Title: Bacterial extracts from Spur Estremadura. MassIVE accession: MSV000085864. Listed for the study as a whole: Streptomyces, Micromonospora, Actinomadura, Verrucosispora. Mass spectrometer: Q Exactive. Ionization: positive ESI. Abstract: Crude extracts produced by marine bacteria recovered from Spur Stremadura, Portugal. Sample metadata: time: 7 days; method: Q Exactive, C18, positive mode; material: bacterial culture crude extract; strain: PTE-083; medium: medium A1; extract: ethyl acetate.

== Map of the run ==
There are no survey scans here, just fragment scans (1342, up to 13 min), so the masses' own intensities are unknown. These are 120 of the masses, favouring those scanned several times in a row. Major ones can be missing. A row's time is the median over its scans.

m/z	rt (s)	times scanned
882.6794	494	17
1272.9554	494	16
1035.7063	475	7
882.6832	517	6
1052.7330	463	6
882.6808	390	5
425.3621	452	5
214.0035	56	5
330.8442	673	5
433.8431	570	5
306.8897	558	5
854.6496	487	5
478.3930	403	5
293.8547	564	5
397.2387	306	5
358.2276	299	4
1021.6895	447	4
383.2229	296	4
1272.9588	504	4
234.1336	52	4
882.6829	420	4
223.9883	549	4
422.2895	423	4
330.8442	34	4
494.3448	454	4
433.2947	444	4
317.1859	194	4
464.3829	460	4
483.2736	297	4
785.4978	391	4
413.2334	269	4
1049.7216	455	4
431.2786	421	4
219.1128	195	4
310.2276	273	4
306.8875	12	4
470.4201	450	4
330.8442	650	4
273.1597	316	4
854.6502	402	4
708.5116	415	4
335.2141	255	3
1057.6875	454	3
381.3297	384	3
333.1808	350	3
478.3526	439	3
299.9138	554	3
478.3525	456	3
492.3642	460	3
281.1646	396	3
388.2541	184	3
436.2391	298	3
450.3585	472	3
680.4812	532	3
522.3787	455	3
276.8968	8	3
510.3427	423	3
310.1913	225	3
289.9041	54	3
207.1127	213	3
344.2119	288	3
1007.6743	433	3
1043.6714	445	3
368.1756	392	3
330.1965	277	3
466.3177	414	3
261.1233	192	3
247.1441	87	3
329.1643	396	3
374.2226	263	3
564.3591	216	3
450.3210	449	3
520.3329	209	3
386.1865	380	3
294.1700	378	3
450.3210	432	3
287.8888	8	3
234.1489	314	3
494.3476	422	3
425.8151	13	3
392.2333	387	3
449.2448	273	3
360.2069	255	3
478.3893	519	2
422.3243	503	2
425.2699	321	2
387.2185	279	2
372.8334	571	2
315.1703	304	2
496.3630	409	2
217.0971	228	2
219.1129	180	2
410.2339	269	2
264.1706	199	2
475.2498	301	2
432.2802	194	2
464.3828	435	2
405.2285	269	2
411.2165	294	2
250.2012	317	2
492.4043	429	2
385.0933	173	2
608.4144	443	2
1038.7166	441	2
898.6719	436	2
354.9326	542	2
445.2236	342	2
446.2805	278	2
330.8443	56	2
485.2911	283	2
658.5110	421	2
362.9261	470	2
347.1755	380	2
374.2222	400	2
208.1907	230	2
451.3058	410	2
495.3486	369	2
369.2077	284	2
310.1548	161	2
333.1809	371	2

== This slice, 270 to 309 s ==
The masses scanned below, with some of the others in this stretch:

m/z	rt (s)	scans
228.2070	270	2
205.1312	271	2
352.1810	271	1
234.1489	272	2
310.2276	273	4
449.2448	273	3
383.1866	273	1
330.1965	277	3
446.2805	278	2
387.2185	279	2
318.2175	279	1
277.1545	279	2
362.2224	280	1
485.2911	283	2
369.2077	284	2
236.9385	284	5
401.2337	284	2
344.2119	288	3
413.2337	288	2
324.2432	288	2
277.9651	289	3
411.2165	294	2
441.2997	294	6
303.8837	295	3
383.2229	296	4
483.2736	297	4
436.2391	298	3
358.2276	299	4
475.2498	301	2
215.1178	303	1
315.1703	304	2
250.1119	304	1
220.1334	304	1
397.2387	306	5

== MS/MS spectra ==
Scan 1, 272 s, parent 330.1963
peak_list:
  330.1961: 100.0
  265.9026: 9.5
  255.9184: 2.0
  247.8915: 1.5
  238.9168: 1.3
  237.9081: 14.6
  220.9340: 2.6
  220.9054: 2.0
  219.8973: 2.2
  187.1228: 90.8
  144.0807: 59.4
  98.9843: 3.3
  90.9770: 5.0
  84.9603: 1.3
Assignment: Composition C22H24N3+; not identified further. Estimated probability 0.95.
Peak formulas, by exact mass:
  330.1961 C22H24N3+ precursor
  187.1228 C12H15N2+
  144.0807 C10H10N+

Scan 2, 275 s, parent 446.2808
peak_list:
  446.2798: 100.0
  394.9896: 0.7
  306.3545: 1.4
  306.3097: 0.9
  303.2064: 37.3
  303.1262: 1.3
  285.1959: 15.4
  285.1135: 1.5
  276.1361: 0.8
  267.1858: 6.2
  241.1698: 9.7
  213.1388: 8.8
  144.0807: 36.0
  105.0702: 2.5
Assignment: Composition C28H36N3O2+; not identified further. Estimated probability 0.99.
Peak formulas, by exact mass:
  446.2798 C28H36N3O2+ precursor
  303.2064 C18H27N2O2+
  285.1959 C18H25N2O+
  267.1858 C18H23N2+
  241.1698 C16H21N2+
  213.1388 C14H17N2+
  144.0807 C10H10N+
  105.0702 C8H9+

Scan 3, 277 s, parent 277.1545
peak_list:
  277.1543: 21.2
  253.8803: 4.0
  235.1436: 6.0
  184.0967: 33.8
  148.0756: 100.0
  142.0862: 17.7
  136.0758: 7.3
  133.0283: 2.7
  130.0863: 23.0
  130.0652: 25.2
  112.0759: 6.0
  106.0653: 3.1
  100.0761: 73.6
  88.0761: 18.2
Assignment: Likely formula C15H20N2O3 ([M+H]+, ion C15H21N2O3+). Estimated probability 0.85. Class: Organooxygen compounds.
Peak formulas, by exact mass:
  277.1543 C15H21N2O3+ precursor
  235.1436 C13H19N2O2+ loss of C2H2O
  184.0967 C9H14NO3+ loss of C6H7N
  148.0756 C9H10NO+
  142.0862 C7H12NO2+
  136.0758 C8H10NO+
  130.0863 C6H12NO2+
  130.0652 C9H8N+
  112.0759 C6H10NO+
  100.0761 C5H10NO+
  88.0761 C4H10NO+

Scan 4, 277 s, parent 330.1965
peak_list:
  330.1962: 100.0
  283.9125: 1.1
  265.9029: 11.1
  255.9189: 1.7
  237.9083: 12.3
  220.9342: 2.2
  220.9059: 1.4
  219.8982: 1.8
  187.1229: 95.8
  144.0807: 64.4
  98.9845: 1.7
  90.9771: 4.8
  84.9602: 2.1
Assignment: Composition C22H24N3+; not identified further. Estimated probability 0.95.
Peak formulas, by exact mass:
  330.1962 C22H24N3+ precursor
  187.1229 C12H15N2+
  144.0807 C10H10N+

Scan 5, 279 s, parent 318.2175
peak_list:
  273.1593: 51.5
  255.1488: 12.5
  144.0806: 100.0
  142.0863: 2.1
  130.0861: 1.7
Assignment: Ion formula probably C18H28N3O2+. Estimated probability 0.51.
Peak formulas, by exact mass:
  273.1593 C16H21N2O2+ loss of C2H7N
  255.1488 C16H19N2O+
  144.0806 C10H10N+

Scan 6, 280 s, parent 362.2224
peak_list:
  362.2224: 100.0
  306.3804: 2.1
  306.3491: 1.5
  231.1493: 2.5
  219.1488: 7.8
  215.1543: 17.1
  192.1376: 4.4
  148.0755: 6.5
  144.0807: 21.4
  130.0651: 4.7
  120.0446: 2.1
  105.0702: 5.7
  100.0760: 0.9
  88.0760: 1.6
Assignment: Likely formula C23H27N3O ([M+H]+, ion C23H28N3O+). Estimated probability 0.79.
Chance of each structure for C23H27N3O [M+H]+:
  Cc1ccc(CC(=O)N2CCN(CCc3c[nH]c4ccccc34)CC2)cc1, p=6%
  Cc1ccccc1CC(=O)N1CCN(CCc2c[nH]c3ccccc23)CC1, p=4%
  something else, p=90%
Peak formulas, by exact mass:
  362.2224 C23H28N3O+ precursor
  231.1493 C14H19N2O+
  219.1488 C13H19N2O+
  215.1543 C14H19N2+
  192.1376 C12H18NO+
  148.0755 C9H10NO+
  144.0807 C10H10N+
  130.0651 C9H8N+
  120.0446 C7H6NO+
  105.0702 C8H9+
  100.0760 C5H10NO+
  88.0760 C4H10NO+

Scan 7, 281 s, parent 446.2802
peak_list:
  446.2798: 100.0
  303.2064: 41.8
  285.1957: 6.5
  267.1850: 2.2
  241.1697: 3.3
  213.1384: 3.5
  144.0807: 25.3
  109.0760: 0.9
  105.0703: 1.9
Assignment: Composition C28H36N3O2+; not identified further. Estimated probability 0.99.
Peak formulas, by exact mass:
  446.2798 C28H36N3O2+ precursor
  303.2064 C18H27N2O2+
  285.1957 C18H25N2O+
  267.1850 C18H23N2+
  241.1697 C16H21N2+
  213.1384 C14H17N2+
  144.0807 C10H10N+
  105.0703 C8H9+

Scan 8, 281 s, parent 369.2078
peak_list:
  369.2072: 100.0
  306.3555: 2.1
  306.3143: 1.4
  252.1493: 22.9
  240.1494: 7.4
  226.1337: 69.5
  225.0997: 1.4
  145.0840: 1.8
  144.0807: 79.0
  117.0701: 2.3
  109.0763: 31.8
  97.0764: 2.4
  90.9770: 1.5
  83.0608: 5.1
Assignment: Likely formula C24H24N4 ([M+H]+, ion C24H25N4+). Estimated probability 0.88.
Peak formulas, by exact mass:
  369.2072 C24H25N4+ precursor
  252.1493 C16H18N3+
  240.1494 C15H18N3+
  226.1337 C14H16N3+
  144.0807 C10H10N+
  109.0763 C6H9N2+
  83.0608 C4H7N2+

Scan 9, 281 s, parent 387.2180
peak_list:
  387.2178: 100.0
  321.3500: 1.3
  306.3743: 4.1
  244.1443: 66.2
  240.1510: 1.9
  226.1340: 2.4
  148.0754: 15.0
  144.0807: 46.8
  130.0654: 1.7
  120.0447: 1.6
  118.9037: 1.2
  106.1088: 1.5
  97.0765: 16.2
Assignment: Ion formula probably C24H27N4O+. Estimated probability 0.77.
Peak formulas, by exact mass:
  387.2178 C24H27N4O+ precursor
  244.1443 C14H18N3O+
  148.0754 C9H10NO+
  144.0807 C10H10N+
  97.0765 C5H9N2+

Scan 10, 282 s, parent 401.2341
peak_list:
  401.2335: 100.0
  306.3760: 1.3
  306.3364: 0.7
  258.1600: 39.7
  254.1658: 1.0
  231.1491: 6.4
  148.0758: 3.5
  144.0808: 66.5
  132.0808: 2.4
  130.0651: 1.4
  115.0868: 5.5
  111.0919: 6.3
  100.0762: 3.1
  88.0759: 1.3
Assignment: Likely formula C25H28N4O ([M+H]+, ion C25H29N4O+). Estimated probability 0.90.
Peak formulas, by exact mass:
  401.2335 C25H29N4O+ precursor
  258.1600 C15H20N3O+
  231.1491 C14H19N2O+
  148.0758 C9H10NO+
  144.0808 C10H10N+
  115.0868 C5H11N2O+
  111.0919 C6H11N2+
  100.0762 C5H10NO+

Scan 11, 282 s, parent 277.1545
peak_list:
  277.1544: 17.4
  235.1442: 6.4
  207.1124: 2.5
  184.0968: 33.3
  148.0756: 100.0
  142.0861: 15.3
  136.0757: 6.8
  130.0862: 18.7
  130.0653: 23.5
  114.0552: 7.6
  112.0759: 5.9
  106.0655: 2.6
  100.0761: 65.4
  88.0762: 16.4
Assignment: Likely formula C15H20N2O3 ([M+H]+, ion C15H21N2O3+). Estimated probability 0.84. Class: Organooxygen compounds.
Peak formulas, by exact mass:
  277.1544 C15H21N2O3+ precursor
  235.1442 C13H19N2O2+ loss of C2H2O
  184.0968 C9H14NO3+ loss of C6H7N
  148.0756 C9H10NO+
  142.0861 C7H12NO2+
  136.0757 C8H10NO+
  130.0862 C6H12NO2+
  130.0653 C9H8N+
  114.0552 C5H8NO2+
  112.0759 C6H10NO+
  100.0761 C5H10NO+
  88.0762 C4H10NO+

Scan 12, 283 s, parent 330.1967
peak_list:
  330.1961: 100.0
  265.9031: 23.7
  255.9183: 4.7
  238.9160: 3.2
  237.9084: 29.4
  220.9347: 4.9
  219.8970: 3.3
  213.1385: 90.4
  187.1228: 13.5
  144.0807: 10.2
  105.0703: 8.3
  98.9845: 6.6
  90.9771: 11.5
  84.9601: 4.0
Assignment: Ion formula probably C22H24N3+. Estimated probability 0.58.
Peak formulas, by exact mass:
  330.1961 C22H24N3+ precursor
  213.1385 C14H17N2+
  187.1228 C12H15N2+
  144.0807 C10H10N+
  105.0703 C8H9+

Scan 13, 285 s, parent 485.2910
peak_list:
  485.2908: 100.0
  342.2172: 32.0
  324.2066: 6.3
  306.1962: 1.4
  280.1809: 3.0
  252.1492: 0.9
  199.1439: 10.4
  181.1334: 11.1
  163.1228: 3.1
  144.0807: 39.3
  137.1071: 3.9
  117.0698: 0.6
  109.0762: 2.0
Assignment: Ion formula probably C30H37N4O2+. Estimated probability 0.81.
Peak formulas, by exact mass:
  485.2908 C30H37N4O2+ precursor
  342.2172 C20H28N3O2+
  324.2066 C20H26N3O+
  280.1809 C18H22N3+
  199.1439 C10H19N2O2+
  181.1334 C10H17N2O+
  163.1228 C10H15N2+
  144.0807 C10H10N+
  137.1071 C8H13N2+
  109.0762 C6H9N2+

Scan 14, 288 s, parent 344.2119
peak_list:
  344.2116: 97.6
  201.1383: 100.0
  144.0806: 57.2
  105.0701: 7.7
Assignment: [M]+ of C23H26N3; best candidate, uncertain: Cc1c(C)[n+](CCc2c[nH]c3ccccc23)cn1CCc1ccccc1. Estimated probability 0.56.
Chance of each structure for C23H26N3 [M]+:
  Cc1c(C)[n+](CCc2c[nH]c3ccccc23)cn1CCc1ccccc1, p=56%
  something else, p=44%
Peak formulas, by exact mass:
  344.2116 C23H26N3+ precursor
  201.1383 C13H17N2+
  144.0806 C10H10N+
  105.0701 C8H9+

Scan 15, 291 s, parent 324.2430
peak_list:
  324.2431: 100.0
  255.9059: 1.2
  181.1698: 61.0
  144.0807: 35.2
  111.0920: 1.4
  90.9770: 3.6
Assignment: Ion formula probably C21H30N3+. Estimated probability 0.82.
Peak formulas, by exact mass:
  324.2431 C21H30N3+ precursor
  181.1698 C11H21N2+
  144.0807 C10H10N+

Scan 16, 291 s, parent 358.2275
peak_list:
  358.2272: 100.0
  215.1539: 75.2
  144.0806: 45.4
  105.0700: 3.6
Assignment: Likely formula C24H27N3 ([M+H]+, ion C24H28N3+). Estimated probability 0.90.
Chance of each structure:
  Nc1cccc(C23CCCC(C2)N(Cc2ccnc4ccccc24)CC3)c1 as [M+H]+, p=8%
  Cc1c(C)[n+](CCc2c[nH]c3ccccc23)c(C)n1CCc1ccccc1 as [M]+, p=7%
  something else, p=85%
Peak formulas, by exact mass:
  358.2272 C24H28N3+ precursor
  215.1539 C14H19N2+
  144.0806 C10H10N+
  105.0700 C8H9+

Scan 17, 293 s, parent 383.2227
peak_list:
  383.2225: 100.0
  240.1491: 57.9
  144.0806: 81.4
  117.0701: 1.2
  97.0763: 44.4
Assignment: Ion formula probably C25H27N4+. Estimated probability 0.81.
Peak formulas, by exact mass:
  383.2225 C25H27N4+ precursor
  240.1491 C15H18N3+
  144.0806 C10H10N+
  97.0763 C5H9N2+

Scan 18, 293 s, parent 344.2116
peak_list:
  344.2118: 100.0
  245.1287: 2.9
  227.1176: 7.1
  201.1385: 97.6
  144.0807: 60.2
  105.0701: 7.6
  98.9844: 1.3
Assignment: [M]+ of C23H26N3; best candidate, uncertain: Cc1c(C)[n+](CCc2c[nH]c3ccccc23)cn1CCc1ccccc1. Estimated probability 0.55. Class: Indoles and derivatives.
Chance of each structure for C23H26N3 [M]+:
  Cc1c(C)[n+](CCc2c[nH]c3ccccc23)cn1CCc1ccccc1, p=55%
  something else, p=45%
Peak formulas, by exact mass:
  344.2118 C23H26N3+ precursor
  201.1385 C13H17N2+
  144.0807 C10H10N+
  105.0701 C8H9+

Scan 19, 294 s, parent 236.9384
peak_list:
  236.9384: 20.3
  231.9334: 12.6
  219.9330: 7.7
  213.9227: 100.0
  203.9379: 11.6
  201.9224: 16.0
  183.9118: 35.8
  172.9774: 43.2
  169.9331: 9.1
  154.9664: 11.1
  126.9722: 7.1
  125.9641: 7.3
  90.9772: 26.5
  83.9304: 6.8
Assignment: Reads as inorganic or metal-containing ion. Estimated probability 0.80.

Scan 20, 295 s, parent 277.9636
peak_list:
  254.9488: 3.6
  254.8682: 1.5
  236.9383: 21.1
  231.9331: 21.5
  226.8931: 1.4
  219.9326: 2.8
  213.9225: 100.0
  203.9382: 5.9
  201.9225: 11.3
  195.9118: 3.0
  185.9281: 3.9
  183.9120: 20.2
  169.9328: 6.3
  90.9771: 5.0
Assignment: Reads as inorganic or metal-containing ion. Estimated probability 0.80.

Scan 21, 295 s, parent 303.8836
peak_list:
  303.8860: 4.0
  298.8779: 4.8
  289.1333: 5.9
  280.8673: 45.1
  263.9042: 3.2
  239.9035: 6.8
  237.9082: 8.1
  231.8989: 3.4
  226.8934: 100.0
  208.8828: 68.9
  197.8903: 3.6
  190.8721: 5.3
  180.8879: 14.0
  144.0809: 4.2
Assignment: Reads as inorganic or metal-containing ion. Estimated probability 0.80.

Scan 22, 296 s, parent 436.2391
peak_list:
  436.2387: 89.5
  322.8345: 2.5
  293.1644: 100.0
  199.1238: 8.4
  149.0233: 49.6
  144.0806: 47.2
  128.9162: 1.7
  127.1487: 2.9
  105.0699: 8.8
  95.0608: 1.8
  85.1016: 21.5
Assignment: Fragments with one fitting formula: 144.0806 C10H10N+, 105.0699 C8H9+, 85.1016 C6H13+.

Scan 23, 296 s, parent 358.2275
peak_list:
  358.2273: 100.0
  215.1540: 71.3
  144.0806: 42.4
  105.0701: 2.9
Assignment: Likely formula C24H27N3 ([M+H]+, ion C24H28N3+). Estimated probability 0.90.
Chance of each structure:
  Nc1cccc(C23CCCC(C2)N(Cc2ccnc4ccccc24)CC3)c1 as [M+H]+, p=8%
  Cc1c(C)[n+](CCc2c[nH]c3ccccc23)c(C)n1CCc1ccccc1 as [M]+, p=7%
  something else, p=85%
Peak formulas, by exact mass:
  358.2273 C24H28N3+ precursor
  215.1540 C14H19N2+
  144.0806 C10H10N+
  105.0701 C8H9+

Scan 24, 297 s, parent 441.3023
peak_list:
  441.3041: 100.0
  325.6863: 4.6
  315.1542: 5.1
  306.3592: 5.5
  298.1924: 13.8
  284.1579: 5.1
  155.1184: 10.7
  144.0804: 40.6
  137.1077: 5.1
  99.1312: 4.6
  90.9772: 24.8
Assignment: Fragments with one fitting formula: 155.1184 C8H15N2O+, 144.0804 C10H10N+, 137.1077 C8H13N2+.

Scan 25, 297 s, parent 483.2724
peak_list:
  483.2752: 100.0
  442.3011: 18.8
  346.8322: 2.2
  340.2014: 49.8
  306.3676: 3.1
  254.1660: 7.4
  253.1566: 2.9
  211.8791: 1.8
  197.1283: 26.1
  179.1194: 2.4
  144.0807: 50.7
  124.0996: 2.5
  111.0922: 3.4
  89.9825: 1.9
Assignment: Fragments with one fitting formula: 144.0807 C10H10N+, 111.0922 C6H11N2+.

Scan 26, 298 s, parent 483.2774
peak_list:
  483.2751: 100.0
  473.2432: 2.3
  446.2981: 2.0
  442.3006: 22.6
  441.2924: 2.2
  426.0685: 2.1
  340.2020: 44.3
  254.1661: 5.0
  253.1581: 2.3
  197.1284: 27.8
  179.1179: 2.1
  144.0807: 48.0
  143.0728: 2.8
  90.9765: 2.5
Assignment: Fragments with one fitting formula: 144.0807 C10H10N+. Ranked ion formulas (unconfirmed): C28H40N2O3P+ 0.09.

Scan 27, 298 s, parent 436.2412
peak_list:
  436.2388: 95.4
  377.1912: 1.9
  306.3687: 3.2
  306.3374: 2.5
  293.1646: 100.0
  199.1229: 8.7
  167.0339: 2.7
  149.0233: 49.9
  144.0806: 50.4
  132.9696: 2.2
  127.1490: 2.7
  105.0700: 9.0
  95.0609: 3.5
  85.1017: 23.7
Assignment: Fragments with one fitting formula: 144.0806 C10H10N+, 105.0700 C8H9+, 85.1017 C6H13+. Ranked ion formulas (unconfirmed): C20H35N3NaO6+ 0.15.

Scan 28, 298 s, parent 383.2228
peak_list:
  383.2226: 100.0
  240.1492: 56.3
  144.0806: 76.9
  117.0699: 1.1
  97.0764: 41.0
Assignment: Ion formula probably C25H27N4+. Estimated probability 0.81.
Peak formulas, by exact mass:
  383.2226 C25H27N4+ precursor
  240.1492 C15H18N3+
  144.0806 C10H10N+
  97.0764 C5H9N2+

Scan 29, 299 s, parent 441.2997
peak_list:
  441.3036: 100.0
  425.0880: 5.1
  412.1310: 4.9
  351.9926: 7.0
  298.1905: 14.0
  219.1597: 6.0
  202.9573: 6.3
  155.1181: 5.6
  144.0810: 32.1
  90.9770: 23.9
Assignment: Fragments with one fitting formula: 155.1181 C8H15N2O+, 144.0810 C10H10N+.

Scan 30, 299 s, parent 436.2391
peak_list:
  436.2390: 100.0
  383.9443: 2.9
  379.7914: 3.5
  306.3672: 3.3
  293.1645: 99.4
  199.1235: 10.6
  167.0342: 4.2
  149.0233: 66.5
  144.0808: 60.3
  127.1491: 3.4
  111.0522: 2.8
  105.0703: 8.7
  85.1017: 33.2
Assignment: Fragments with one fitting formula: 144.0808 C10H10N+, 105.0703 C8H9+, 85.1017 C6H13+. Ranked ion formulas (unconfirmed): C24H35N3NaOS+ 0.11.

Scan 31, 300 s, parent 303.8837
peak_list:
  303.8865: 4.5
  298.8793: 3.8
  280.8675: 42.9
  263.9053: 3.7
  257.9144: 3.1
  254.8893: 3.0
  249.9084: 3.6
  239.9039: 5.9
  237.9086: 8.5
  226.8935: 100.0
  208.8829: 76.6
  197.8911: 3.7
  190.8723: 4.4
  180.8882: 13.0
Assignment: Reads as inorganic or metal-containing ion. Estimated probability 0.80.

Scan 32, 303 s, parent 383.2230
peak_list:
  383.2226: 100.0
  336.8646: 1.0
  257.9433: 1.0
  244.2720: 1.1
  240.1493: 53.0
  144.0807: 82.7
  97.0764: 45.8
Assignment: Ion formula probably C25H27N4+. Estimated probability 0.81.
Peak formulas, by exact mass:
  383.2226 C25H27N4+ precursor
  240.1493 C15H18N3+
  144.0807 C10H10N+
  97.0764 C5H9N2+

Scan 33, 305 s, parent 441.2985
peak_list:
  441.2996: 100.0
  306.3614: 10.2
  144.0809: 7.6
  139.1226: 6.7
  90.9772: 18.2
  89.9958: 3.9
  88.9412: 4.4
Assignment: Ion formula probably C26H42NaO4+. This scan alone may not settle the call.

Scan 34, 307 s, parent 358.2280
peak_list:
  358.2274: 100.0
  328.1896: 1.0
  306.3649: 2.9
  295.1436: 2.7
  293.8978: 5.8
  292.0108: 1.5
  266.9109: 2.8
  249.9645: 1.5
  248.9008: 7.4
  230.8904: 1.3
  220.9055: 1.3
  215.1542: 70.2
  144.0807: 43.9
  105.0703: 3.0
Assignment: Ranked ion formulas (unconfirmed): C24H28N3+ 0.83. Under C24H28N3+: fragments: 215.1542 C14H19N2+, 144.0807 C10H10N+, 105.0703 C8H9+.

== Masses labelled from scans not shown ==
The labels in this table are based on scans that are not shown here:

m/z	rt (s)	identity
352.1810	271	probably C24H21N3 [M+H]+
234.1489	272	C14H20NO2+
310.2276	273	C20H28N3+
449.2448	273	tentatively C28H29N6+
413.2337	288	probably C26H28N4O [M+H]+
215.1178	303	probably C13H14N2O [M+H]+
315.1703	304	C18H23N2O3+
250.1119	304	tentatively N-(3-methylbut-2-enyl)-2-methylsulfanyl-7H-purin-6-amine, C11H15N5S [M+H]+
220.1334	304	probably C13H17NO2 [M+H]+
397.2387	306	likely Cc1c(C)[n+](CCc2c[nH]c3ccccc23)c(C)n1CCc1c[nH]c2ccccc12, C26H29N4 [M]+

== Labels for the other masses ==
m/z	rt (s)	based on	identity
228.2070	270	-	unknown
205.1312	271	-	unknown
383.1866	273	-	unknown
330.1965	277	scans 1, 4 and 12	C22H24N3+
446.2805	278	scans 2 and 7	C28H36N3O2+
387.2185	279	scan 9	tentatively C24H27N4O+
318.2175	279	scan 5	tentatively C18H28N3O2+
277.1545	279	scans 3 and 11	probably C15H20N2O3 [M+H]+
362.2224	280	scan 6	probably C23H27N3O [M+H]+
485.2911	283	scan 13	tentatively C30H37N4O2+
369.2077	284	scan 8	probably C24H24N4 [M+H]+
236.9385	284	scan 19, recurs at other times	probably an inorganic or metal-containing ion (perhaps background, or a peak's tail)
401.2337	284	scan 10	probably C25H28N4O [M+H]+
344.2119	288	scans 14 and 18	tentatively Cc1c(C)[n+](CCc2c[nH]c3ccccc23)cn1CCc1ccccc1, C23H26N3 [M]+
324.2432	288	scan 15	tentatively C21H30N3+
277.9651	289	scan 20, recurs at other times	probably an inorganic or metal-containing ion (perhaps background, or a peak's tail)
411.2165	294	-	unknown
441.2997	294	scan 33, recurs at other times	tentatively C26H42NaO4+ (perhaps background, or a peak's tail)
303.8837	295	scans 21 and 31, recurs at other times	probably an inorganic or metal-containing ion (perhaps background, or a peak's tail)
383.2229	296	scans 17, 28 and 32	tentatively C25H27N4+
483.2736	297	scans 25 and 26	unknown
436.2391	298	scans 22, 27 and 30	unknown
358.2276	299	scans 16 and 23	probably C24H27N3 [M+H]+
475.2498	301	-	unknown